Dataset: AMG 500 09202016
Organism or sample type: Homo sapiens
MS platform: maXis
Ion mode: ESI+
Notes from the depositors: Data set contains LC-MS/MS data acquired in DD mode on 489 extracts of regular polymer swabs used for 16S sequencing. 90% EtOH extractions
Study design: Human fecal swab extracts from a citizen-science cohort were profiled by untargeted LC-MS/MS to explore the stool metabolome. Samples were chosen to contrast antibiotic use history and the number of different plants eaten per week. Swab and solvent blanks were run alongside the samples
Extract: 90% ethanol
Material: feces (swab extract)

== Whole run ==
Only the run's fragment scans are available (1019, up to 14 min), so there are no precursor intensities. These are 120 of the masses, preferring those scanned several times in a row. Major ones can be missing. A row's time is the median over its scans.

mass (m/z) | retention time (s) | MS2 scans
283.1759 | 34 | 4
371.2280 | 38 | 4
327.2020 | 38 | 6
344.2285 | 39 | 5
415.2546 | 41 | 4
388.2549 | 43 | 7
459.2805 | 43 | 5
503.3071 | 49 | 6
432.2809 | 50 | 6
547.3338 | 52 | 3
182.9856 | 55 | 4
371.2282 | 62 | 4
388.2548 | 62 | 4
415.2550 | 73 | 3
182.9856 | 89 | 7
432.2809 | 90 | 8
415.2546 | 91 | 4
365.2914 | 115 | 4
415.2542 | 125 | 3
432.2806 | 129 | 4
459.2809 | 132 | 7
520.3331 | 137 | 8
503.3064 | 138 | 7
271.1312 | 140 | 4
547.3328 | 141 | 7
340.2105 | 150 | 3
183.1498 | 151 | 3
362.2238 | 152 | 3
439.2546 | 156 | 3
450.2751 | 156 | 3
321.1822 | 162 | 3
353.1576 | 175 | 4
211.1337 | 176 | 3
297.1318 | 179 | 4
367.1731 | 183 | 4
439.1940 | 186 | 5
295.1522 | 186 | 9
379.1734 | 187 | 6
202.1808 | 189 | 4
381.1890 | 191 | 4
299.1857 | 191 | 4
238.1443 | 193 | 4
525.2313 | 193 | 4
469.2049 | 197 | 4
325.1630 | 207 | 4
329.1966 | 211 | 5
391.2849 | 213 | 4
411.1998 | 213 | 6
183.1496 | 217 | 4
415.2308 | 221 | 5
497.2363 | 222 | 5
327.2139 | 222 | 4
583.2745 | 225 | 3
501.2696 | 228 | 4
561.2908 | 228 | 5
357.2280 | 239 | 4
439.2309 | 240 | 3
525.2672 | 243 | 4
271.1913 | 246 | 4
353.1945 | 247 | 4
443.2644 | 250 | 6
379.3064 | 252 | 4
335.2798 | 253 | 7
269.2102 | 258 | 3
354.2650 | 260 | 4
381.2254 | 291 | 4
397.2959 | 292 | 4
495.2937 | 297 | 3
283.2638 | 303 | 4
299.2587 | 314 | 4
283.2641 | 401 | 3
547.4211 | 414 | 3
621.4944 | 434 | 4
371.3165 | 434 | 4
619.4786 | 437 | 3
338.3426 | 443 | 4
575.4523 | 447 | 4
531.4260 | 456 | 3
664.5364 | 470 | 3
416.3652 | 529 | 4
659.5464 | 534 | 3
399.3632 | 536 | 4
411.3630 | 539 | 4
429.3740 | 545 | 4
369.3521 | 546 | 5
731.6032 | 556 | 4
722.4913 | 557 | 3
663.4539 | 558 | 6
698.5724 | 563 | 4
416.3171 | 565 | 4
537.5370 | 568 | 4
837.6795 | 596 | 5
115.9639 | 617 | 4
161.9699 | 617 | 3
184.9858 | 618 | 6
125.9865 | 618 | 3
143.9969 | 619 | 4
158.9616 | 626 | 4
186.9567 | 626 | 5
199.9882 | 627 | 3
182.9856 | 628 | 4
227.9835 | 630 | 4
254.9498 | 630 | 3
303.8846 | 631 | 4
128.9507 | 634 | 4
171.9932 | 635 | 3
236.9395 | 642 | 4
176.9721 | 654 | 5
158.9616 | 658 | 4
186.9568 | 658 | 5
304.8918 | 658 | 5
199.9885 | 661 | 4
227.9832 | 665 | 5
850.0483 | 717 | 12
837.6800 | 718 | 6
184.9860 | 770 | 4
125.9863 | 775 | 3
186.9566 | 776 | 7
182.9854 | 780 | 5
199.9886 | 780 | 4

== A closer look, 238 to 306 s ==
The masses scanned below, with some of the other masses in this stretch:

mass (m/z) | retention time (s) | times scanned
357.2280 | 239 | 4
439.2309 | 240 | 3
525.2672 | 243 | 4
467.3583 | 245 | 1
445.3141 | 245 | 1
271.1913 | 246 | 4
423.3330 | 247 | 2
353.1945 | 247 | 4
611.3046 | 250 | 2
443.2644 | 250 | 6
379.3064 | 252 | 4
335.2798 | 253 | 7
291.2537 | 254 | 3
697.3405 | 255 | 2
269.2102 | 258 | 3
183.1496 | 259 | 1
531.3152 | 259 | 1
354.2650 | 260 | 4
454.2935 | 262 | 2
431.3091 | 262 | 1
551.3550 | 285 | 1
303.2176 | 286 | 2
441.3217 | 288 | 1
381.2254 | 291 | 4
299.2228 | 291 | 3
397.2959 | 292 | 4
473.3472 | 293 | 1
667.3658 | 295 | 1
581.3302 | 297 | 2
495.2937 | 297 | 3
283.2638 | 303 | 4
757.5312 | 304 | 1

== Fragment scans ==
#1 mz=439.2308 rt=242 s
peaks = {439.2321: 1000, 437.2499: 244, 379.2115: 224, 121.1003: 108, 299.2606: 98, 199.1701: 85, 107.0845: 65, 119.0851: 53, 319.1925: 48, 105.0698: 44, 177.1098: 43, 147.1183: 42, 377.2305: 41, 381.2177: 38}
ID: Tentative composition C21H36NaO8+. A better scan would help confirm this.

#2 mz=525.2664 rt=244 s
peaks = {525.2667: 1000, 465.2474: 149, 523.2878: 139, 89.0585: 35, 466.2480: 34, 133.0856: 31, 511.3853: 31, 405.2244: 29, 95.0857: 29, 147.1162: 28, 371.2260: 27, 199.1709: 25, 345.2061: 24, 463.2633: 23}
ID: Tentative composition C25H42NaO10+. A better scan would help confirm this.
Peak assignments: m/z 89.0585 C4H9O2+ | m/z 95.0857 C7H11+ | m/z 133.0856 C6H13O3+ | m/z 147.1162 C11H15+ | m/z 371.2260 C16H35O9+ | m/z 463.2633 C24H40NaO7+ (loss of CH2O3) | m/z 525.2667 C25H42NaO10+ precursor

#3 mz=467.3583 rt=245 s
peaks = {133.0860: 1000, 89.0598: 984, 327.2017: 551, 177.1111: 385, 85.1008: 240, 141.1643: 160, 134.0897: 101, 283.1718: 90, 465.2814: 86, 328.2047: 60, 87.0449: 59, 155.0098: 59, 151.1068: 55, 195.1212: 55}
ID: Ion C24H51O8+, likely [M+H]+ of C24H50O8; structure open. Class: Organooxygen compounds.
Peak assignments: m/z 85.1008 C6H13+ | m/z 87.0449 C4H7O2+ | m/z 89.0598 C4H9O2+ | m/z 133.0860 C6H13O3+ | m/z 141.1643 C10H21+ | m/z 177.1111 C8H17O4+ | m/z 195.1212 C8H19O5+ | m/z 327.2017 C14H31O8+
Structure candidates for C24H50O8 [M+H]+, most likely first: CCCCCCCCCCOCCOCCOCCOCCOCCOCCOCCO (0.16) | none of these (0.84)

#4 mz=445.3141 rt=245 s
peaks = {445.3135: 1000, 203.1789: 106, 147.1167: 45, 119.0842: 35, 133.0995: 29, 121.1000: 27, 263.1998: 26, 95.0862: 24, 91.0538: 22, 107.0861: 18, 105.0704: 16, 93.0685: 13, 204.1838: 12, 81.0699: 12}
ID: Tentatively CCCCCCCCCCOCCOCCOCCOCCOCCOCCO or a related isomer (C22H46O7, [M+Na]+). Class: Organooxygen compounds. This ion alone may not settle the call.
Peak assignments: m/z 81.0699 C6H9+ | m/z 91.0538 C7H7+ | m/z 95.0862 C7H11+ | m/z 105.0704 C8H9+ | m/z 107.0861 C8H11+ | m/z 121.1000 C9H13+ | m/z 147.1167 C11H15+ | m/z 203.1789 C15H23+ | m/z 445.3135 C22H46NaO7+ precursor

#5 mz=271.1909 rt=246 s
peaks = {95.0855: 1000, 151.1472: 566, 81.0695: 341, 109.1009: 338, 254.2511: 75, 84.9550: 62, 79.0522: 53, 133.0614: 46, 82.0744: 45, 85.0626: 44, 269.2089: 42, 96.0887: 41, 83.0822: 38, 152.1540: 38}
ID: Tentative composition C15H27O4+. A better scan would help confirm this.
Peak assignments: m/z 81.0695 C6H9+ | m/z 95.0855 C7H11+ | m/z 109.1009 C8H13+ | m/z 151.1472 C11H19+

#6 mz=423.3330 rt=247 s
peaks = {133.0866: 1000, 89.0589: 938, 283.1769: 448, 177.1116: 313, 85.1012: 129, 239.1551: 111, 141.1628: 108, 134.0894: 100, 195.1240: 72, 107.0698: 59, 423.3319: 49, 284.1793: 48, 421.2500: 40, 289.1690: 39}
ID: Appears at about the same time as scan 4, and the two masses fit one molecule, C22H46O7, as [M+Na]+ there and [M+H]+ here. Tentatively CCCCCCCCCCOCCOCCOCCOCCOCCOCCO or a related isomer (C22H46O7, [M+H]+). Class: Organooxygen compounds.
Peak assignments: m/z 85.1012 C6H13+ | m/z 89.0589 C4H9O2+ | m/z 107.0698 C4H11O3+ | m/z 133.0866 C6H13O3+ | m/z 141.1628 C10H21+ | m/z 177.1116 C8H17O4+ | m/z 423.3319 C22H47O7+ precursor

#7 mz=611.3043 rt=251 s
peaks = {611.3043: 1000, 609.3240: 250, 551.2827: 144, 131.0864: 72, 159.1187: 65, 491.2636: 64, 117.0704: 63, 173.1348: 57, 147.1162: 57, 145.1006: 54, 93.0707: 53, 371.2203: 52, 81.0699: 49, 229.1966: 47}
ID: Neutral losses: C2H4O2 to 551.2827. Small ions: 147.1162 C11H15+, 145.1006 C11H13+, 117.0704 C9H9+, 93.0707 C7H9+, 81.0699 C6H9+.

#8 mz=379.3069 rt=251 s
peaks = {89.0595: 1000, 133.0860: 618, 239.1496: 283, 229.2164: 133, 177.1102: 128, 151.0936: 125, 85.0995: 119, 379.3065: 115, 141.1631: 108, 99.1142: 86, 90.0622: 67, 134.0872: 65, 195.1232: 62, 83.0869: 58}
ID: Ion C20H43O6+, likely [M+H]+ of C20H42O6; structure open.
Peak assignments: m/z 89.0595 C4H9O2+ | m/z 133.0860 C6H13O3+ | m/z 141.1631 C10H21+ | m/z 195.1232 C8H19O5+ | m/z 229.2164 C14H29O2+ | m/z 239.1496 C10H23O6+ | m/z 379.3065 C20H43O6+ precursor

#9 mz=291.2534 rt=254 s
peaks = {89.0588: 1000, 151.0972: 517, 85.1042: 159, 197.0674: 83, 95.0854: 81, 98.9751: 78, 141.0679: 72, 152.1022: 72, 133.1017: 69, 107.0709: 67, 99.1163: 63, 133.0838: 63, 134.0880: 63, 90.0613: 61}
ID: Ion C16H35O4+, likely [M+H]+ of C16H34O4; structure open. A better scan would help confirm this.
Peak assignments: m/z 95.0854 C7H11+ | m/z 99.1163 C7H15+ | m/z 107.0709 C4H11O3+ | m/z 133.1017 C10H13+ | m/z 151.0972 C6H15O4+
Structure candidates for C16H34O4 [M+H]+, most likely first: 2-[2-(2-decoxyethoxy)ethoxy]ethanol, CCCCCCCCCCOCCOCCOCCO (0.44) | 2-[2-(2-decan-2-yloxyethoxy)ethoxy]ethanol, CCCCCCCCC(C)OCCOCCOCCO (0.13) | 2-[2-(2-decan-3-yloxyethoxy)ethoxy]ethanol, CCCCCCCC(CC)OCCOCCOCCO (0.04) | none of these (0.39)

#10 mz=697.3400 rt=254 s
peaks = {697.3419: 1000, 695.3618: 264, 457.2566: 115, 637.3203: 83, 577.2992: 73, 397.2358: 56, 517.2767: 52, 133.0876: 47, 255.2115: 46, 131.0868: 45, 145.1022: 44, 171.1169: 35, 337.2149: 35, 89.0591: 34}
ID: Neutral losses: C2H4O2 to 637.3203, C6H12O6 to 517.2767. Small ions: 171.1169 C13H15+, 89.0591 C4H9O2+.

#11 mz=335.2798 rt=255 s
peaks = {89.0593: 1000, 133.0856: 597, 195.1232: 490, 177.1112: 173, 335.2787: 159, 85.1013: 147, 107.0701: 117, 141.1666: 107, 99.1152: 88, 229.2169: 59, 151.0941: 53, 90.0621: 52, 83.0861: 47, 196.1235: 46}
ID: Tentatively 2-[2-[2-(2-decoxyethoxy)ethoxy]ethoxy]ethanol, CCCCCCCCCCOCCOCCOCCOCCO or a related isomer (C18H38O5, [M+H]+).
Peak assignments: m/z 83.0861 C6H11+ | m/z 85.1013 C6H13+ | m/z 107.0701 C4H11O3+ | m/z 195.1232 C8H19O5+ | m/z 229.2169 C14H29O2+ | m/z 335.2787 C18H39O5+ precursor

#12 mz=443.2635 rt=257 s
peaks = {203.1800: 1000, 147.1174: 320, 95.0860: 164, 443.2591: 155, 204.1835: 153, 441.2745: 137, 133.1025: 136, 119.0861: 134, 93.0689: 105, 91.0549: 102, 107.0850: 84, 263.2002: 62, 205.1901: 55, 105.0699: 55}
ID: Tentative composition C23H39O8+.
Peak assignments: m/z 91.0549 C7H7+ | m/z 93.0689 C7H9+ | m/z 95.0860 C7H11+ | m/z 105.0699 C8H9+ | m/z 107.0850 C8H11+ | m/z 119.0861 C9H11+ | m/z 147.1174 C11H15+ | m/z 203.1800 C15H23+ | m/z 263.2002 C17H27O2+ | m/z 443.2591 C23H39O8+ precursor
Structure candidates for C23H38O8 [M+H]+, most likely first: Cochliobolin E, CC(=O)OCC1C2C(COC3OC(CO)C(O)C(O)C3O)=C(C)C1(C)CCC2C(C)C (0.11) | none of these (0.89)

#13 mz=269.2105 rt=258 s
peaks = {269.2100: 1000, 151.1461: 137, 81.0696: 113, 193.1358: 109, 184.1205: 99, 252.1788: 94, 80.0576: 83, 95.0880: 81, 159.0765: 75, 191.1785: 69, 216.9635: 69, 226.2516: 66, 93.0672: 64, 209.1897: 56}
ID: Ion formula C16H29O3+; adduct and structure open.

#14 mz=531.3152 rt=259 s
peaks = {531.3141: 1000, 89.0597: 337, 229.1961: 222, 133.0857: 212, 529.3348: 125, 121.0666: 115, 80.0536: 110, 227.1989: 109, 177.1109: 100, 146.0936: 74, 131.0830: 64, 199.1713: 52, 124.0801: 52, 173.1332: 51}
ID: Tentative composition C27H47O10+.
Peak assignments: m/z 89.0597 C4H9O2+ | m/z 133.0857 C6H13O3+ | m/z 173.1332 C13H17+ | m/z 177.1109 C8H17O4+ | m/z 227.1989 C14H27O2+ | m/z 229.1961 C17H25+ | m/z 531.3141 C27H47O10+ precursor

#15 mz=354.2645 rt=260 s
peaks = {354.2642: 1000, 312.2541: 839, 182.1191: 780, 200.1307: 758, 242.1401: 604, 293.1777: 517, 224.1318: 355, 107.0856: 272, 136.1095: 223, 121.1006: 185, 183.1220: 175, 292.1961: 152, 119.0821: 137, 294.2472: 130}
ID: Ion C20H36NO4+, likely [M+H]+ of C20H35NO4; structure open.

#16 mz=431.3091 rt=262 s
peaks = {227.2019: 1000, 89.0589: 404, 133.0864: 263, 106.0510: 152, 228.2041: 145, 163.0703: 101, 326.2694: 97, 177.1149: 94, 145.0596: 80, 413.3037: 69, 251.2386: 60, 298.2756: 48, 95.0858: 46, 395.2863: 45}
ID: Tentative composition C22H43N2O6+. A better scan would help confirm this.

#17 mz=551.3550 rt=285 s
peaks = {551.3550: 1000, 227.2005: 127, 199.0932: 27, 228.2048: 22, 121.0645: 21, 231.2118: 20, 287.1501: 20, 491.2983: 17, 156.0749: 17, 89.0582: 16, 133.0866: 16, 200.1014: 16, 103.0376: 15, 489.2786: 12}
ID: Small ions: 133.0866 C6H13O3+.

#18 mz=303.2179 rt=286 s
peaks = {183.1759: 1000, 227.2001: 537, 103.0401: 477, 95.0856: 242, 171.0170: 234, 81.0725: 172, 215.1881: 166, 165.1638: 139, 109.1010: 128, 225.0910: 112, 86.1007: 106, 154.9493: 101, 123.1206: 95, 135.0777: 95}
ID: Ion formula C16H31O5+; adduct and structure open. A better scan would help confirm this.

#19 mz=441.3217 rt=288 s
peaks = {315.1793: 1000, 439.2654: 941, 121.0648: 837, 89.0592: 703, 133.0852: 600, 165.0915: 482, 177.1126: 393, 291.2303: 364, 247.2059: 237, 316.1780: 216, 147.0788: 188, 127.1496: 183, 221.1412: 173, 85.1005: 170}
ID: Tentatively CCCCCCC(C)(C)c1ccc(OCCOCCOCCOCCOCCO)cc1 or a related isomer (C25H44O6, [M+H]+).
Peak assignments: m/z 85.1005 C6H13+ | m/z 121.0648 C8H9O+ | m/z 165.0915 C10H13O2+ | m/z 247.2059 C17H27O+ | m/z 291.2303 C19H31O2+ | m/z 315.1793 C16H27O6+
Structure candidates for C25H44O6 [M+H]+, most likely first: CCCCCCC(C)(C)c1ccc(OCCOCCOCCOCCOCCO)cc1 (0.21) | CCCCCCCCCc1ccc(OCCOCCOCCOCCOCCO)cc1 (0.12) | none of these (0.67)

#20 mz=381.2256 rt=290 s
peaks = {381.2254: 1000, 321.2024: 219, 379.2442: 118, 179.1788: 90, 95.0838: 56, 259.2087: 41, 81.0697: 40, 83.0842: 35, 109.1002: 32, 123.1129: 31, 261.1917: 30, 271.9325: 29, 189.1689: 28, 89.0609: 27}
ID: Tentative composition C19H34NaO6+. A better scan would help confirm this.
Peak assignments: m/z 81.0697 C6H9+ | m/z 109.1002 C8H13+ | m/z 179.1788 C13H23+ | m/z 321.2024 C17H30NaO4+ (loss of C2H4O2) | m/z 381.2254 C19H34NaO6+ precursor

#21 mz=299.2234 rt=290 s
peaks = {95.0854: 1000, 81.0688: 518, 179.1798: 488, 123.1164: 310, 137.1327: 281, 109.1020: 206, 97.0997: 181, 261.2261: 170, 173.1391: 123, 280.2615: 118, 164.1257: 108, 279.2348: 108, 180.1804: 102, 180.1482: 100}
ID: Tentative composition C17H31O4+. A better scan would help confirm this.
Peak assignments: m/z 81.0688 C6H9+ | m/z 95.0854 C7H11+ | m/z 109.1020 C8H13+ | m/z 123.1164 C9H15+ | m/z 137.1327 C10H17+ | m/z 179.1798 C13H23+

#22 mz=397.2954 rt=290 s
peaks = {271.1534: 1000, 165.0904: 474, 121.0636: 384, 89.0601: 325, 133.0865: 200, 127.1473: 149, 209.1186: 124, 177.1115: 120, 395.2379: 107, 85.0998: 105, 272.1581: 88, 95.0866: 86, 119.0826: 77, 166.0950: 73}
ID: Ion C23H41O5+, likely [M+H]+ of C23H40O5; structure open.
Peak assignments: m/z 121.0636 C8H9O+ | m/z 127.1473 C9H19+ | m/z 165.0904 C10H13O2+ | m/z 271.1534 C14H23O5+
Structure candidates for C23H40O5 [M+H]+, most likely first: CCCCCCC(C)(C)c1ccc(OCCOCCOCCOCCO)cc1 (0.25) | nonoxynol 4, CCCCCCCCCc1ccc(OCCOCCOCCOCCO)cc1 (0.19) | none of these (0.56)

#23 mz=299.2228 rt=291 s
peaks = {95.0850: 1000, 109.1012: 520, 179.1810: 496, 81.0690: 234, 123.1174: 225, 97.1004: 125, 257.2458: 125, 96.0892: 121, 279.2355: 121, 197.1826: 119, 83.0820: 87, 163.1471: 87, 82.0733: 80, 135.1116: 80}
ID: Tentative composition C17H31O4+. A better scan would help confirm this.
Peak assignments: m/z 81.0690 C6H9+ | m/z 95.0850 C7H11+ | m/z 97.1004 C7H13+ | m/z 109.1012 C8H13+ | m/z 123.1174 C9H15+ | m/z 163.1471 C12H19+

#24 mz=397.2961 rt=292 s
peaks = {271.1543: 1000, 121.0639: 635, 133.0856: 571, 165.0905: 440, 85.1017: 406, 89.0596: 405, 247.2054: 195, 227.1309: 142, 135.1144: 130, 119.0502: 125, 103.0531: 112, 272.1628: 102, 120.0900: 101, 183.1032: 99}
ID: Tentatively CCCCCCC(C)(C)c1ccc(OCCOCCOCCOCCO)cc1 or a related isomer (C23H40O5, [M+H]+).
Peak assignments: m/z 85.1017 C6H13+ | m/z 103.0531 C8H7+ | m/z 121.0639 C8H9O+ | m/z 165.0905 C10H13O2+ | m/z 247.2054 C17H27O+ | m/z 271.1543 C14H23O5+
Structure candidates for C23H40O5 [M+H]+, most likely first: CCCCCCC(C)(C)c1ccc(OCCOCCOCCOCCO)cc1 (0.38) | CCCC(C)(CC(C)C)c1ccc(OCCOCCOCCOCCO)cc1 (0.05) | CCC(C)CCC(CC)c1ccc(OCCOCCOCCOCCO)cc1 (0.04) | none of these (0.53)

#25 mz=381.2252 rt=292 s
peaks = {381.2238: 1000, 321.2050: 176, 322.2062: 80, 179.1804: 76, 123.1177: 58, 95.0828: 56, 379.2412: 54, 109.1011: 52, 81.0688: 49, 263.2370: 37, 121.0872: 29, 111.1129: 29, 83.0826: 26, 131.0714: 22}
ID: Tentative composition C19H34NaO6+.

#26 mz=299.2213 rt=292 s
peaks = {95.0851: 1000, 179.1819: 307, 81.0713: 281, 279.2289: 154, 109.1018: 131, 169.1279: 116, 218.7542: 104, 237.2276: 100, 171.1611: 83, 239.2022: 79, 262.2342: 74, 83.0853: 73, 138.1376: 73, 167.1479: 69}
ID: Tentative composition C17H31O4+.
Peak assignments: m/z 83.0853 C6H11+ | m/z 95.0851 C7H11+ | m/z 109.1018 C8H13+

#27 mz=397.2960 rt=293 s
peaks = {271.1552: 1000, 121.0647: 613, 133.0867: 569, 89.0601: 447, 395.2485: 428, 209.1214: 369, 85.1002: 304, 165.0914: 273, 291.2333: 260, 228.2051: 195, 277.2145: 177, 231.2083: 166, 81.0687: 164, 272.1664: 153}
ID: Tentative composition C23H41O5+.
Peak assignments: m/z 81.0687 C6H9+ | m/z 85.1002 C6H13+ | m/z 121.0647 C8H9O+ | m/z 165.0914 C10H13O2+ | m/z 271.1552 C14H23O5+ | m/z 277.2145 C18H29O2+ | m/z 291.2333 C19H31O2+

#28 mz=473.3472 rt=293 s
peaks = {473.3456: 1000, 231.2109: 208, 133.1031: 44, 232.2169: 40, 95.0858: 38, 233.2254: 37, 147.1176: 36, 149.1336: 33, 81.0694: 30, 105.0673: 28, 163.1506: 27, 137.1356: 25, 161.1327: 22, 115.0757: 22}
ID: Tentative composition C24H50NaO7+. A better scan would help confirm this.
Peak assignments: m/z 81.0694 C6H9+ | m/z 95.0858 C7H11+ | m/z 115.0757 C6H11O2+ | m/z 147.1176 C11H15+ | m/z 161.1327 C12H17+ | m/z 231.2109 C17H27+ | m/z 233.2254 C17H29+ | m/z 473.3456 C24H50NaO7+ precursor
Structure candidates for C24H50O7 [M+Na]+, most likely first: Hexaethylene glycol monododecyl ether, CCCCCCCCCCCCOCCOCCOCCOCCOCCOCCO (0.25) | none of these (0.75)

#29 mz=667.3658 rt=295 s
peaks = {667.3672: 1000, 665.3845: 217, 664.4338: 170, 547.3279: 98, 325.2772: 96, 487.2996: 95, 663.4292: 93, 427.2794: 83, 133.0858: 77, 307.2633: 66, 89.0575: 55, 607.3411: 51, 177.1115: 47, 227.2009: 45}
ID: Neutral losses: C2H4O2 to 607.3411, C6H12O6 to 487.2996.

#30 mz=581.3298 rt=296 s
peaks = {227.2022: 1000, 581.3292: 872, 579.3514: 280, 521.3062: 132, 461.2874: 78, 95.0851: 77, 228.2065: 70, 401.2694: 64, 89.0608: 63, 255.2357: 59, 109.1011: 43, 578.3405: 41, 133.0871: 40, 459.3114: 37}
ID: Tentative composition C26H54NaO10S+. The call may need more than this one scan.

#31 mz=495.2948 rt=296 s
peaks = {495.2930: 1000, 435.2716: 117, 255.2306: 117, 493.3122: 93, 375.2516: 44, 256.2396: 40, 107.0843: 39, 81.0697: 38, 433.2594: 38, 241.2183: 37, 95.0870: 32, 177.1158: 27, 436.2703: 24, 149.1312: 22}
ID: Tentative composition C27H43O8+.
Peak assignments: m/z 81.0697 C6H9+ | m/z 107.0843 C8H11+ | m/z 149.1312 C11H17+ | m/z 255.2306 C16H31O2+ | m/z 375.2516 C23H35O4+ | m/z 433.2594 C25H37O6+ (loss of C2H6O2) | m/z 435.2716 C25H39O6+ (loss of C2H4O2) | m/z 495.2930 C27H43O8+ precursor

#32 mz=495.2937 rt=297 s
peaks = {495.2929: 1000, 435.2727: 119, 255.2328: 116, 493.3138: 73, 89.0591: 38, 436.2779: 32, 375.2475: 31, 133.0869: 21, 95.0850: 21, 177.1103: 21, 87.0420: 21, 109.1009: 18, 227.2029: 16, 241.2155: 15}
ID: Tentative composition C25H44NaO8+. A better scan would help confirm this.
Peak assignments: m/z 89.0591 C4H9O2+ | m/z 95.0850 C7H11+ | m/z 109.1009 C8H13+ | m/z 241.2155 C15H29O2+ | m/z 255.2328 C16H31O2+ | m/z 375.2475 C21H36NaO4+ | m/z 495.2929 C25H44NaO8+ precursor

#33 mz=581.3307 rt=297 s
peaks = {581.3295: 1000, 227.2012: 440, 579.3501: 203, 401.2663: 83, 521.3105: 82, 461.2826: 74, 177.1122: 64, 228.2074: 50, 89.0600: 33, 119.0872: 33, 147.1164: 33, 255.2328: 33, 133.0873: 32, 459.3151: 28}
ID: Tentative composition C26H54NaO10S+. The call may need more than this one scan.
Peak assignments: m/z 89.0600 C4H9O2+ | m/z 147.1164 C11H15+ | m/z 177.1122 C8H17O4+ | m/z 227.2012 C14H27O2+ | m/z 255.2328 C16H31O2+ | m/z 459.3151 C25H47O5S+ | m/z 521.3105 C24H50NaO8S+ (loss of C2H4O2) | m/z 581.3295 C26H54NaO10S+ precursor
Structure candidates for C26H54O10S [M+Na]+, most likely first: CCCCCCCCCCCCCCOCCOCCOCCOCCOCCOCCOS(=O)(=O)O (0.35) | none of these (0.65)

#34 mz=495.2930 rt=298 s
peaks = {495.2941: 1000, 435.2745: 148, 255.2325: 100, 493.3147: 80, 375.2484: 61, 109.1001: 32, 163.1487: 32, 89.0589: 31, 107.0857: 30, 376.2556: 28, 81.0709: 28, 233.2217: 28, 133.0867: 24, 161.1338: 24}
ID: Tentative composition C25H44NaO8+.
Peak assignments: m/z 89.0589 C4H9O2+ | m/z 107.0857 C8H11+ | m/z 109.1001 C8H13+ | m/z 133.0867 C6H13O3+ | m/z 163.1487 C12H19+ | m/z 255.2325 C16H31O2+ | m/z 375.2484 C21H36NaO4+ | m/z 435.2745 C25H39O6+ | m/z 495.2941 C25H44NaO8+ precursor

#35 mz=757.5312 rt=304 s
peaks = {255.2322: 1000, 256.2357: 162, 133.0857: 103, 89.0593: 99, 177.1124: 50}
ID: Likely CCCCCCCCCCCCCC(=O)OCCOCCOCCOCCOCCOCCOCCOCCOCCOCCOCCOCCO or a close isomer (C38H76O14, [M+H]+).
Peak assignments: m/z 89.0593 C4H9O2+ | m/z 133.0857 C6H13O3+ | m/z 177.1124 C8H17O4+ | m/z 255.2322 C16H31O2+

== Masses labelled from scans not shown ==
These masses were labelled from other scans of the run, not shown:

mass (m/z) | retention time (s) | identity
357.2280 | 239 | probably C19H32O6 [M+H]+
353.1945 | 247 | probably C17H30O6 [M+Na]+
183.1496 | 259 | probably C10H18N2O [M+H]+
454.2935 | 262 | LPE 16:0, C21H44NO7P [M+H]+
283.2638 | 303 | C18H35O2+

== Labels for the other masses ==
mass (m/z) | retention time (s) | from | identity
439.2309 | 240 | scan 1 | tentatively C21H36NaO8+
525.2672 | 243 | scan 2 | tentatively C25H42NaO10+
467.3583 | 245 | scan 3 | probably C24H50O8 [M+H]+, in a PEG-type series, so probably a contaminant
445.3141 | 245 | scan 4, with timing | probably [M+Na]+ of the molecule that gives 423.3330 (tentatively CCCCCCCCCCOCCOCCOCCOCCOCCOCCO or an isomer), usually a lab contaminant
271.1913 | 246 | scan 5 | tentatively C15H27O4+
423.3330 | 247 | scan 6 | tentatively CCCCCCCCCCOCCOCCOCCOCCOCCOCCO or an isomer, C22H46O7 [M+H]+, usually a lab contaminant
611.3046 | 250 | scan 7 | unlabelled
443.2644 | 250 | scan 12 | tentatively C23H39O8+
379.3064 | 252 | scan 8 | probably C20H42O6 [M+H]+, in a PEG-type series, so probably a contaminant
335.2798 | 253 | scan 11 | tentatively 2-[2-[2-(2-decoxyethoxy)ethoxy]ethoxy]ethanol or an isomer, C18H38O5 [M+H]+, usually a lab contaminant
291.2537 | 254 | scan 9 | probably C16H34O4 [M+H]+, in a PEG-type series, so probably a contaminant
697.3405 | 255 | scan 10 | unlabelled
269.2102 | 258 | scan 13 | probably C16H29O3+
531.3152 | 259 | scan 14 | tentatively C27H47O10+
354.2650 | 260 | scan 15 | probably C20H35NO4 [M+H]+
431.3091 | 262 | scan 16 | tentatively C22H43N2O6+
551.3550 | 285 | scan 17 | unlabelled
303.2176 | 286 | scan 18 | probably C16H31O5+
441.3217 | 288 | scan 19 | tentatively CCCCCCC(C)(C)c1ccc(OCCOCCOCCOCCOCCO)cc1 or an isomer, C25H44O6 [M+H]+, usually a lab contaminant
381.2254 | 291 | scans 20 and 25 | tentatively C19H34NaO6+
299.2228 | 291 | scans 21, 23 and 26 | tentatively C17H31O4+
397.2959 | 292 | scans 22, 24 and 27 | tentatively CCCCCCC(C)(C)c1ccc(OCCOCCOCCOCCO)cc1 or an isomer, C23H40O5 [M+H]+, usually a lab contaminant
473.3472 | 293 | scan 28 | tentatively C24H50NaO7+
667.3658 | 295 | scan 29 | unlabelled
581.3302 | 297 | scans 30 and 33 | tentatively C26H54NaO10S+
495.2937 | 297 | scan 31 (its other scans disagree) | tentatively C27H43O8+
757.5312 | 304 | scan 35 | likely CCCCCCCCCCCCCC(=O)OCCOCCOCCOCCOCCOCCOCCOCCOCCOCCOCCOCCO or an isomer, C38H76O14 [M+H]+, usually a lab contaminant

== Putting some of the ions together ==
- At 247 s, 2 masses probably come from one molecule, tentatively CCCCCCCCCCOCCOCCOCCOCCOCCOCCO or an isomer (C22H46O7), usually a lab contaminant: 423.3330 [M+H]+ and 445.3141 [M+Na]+.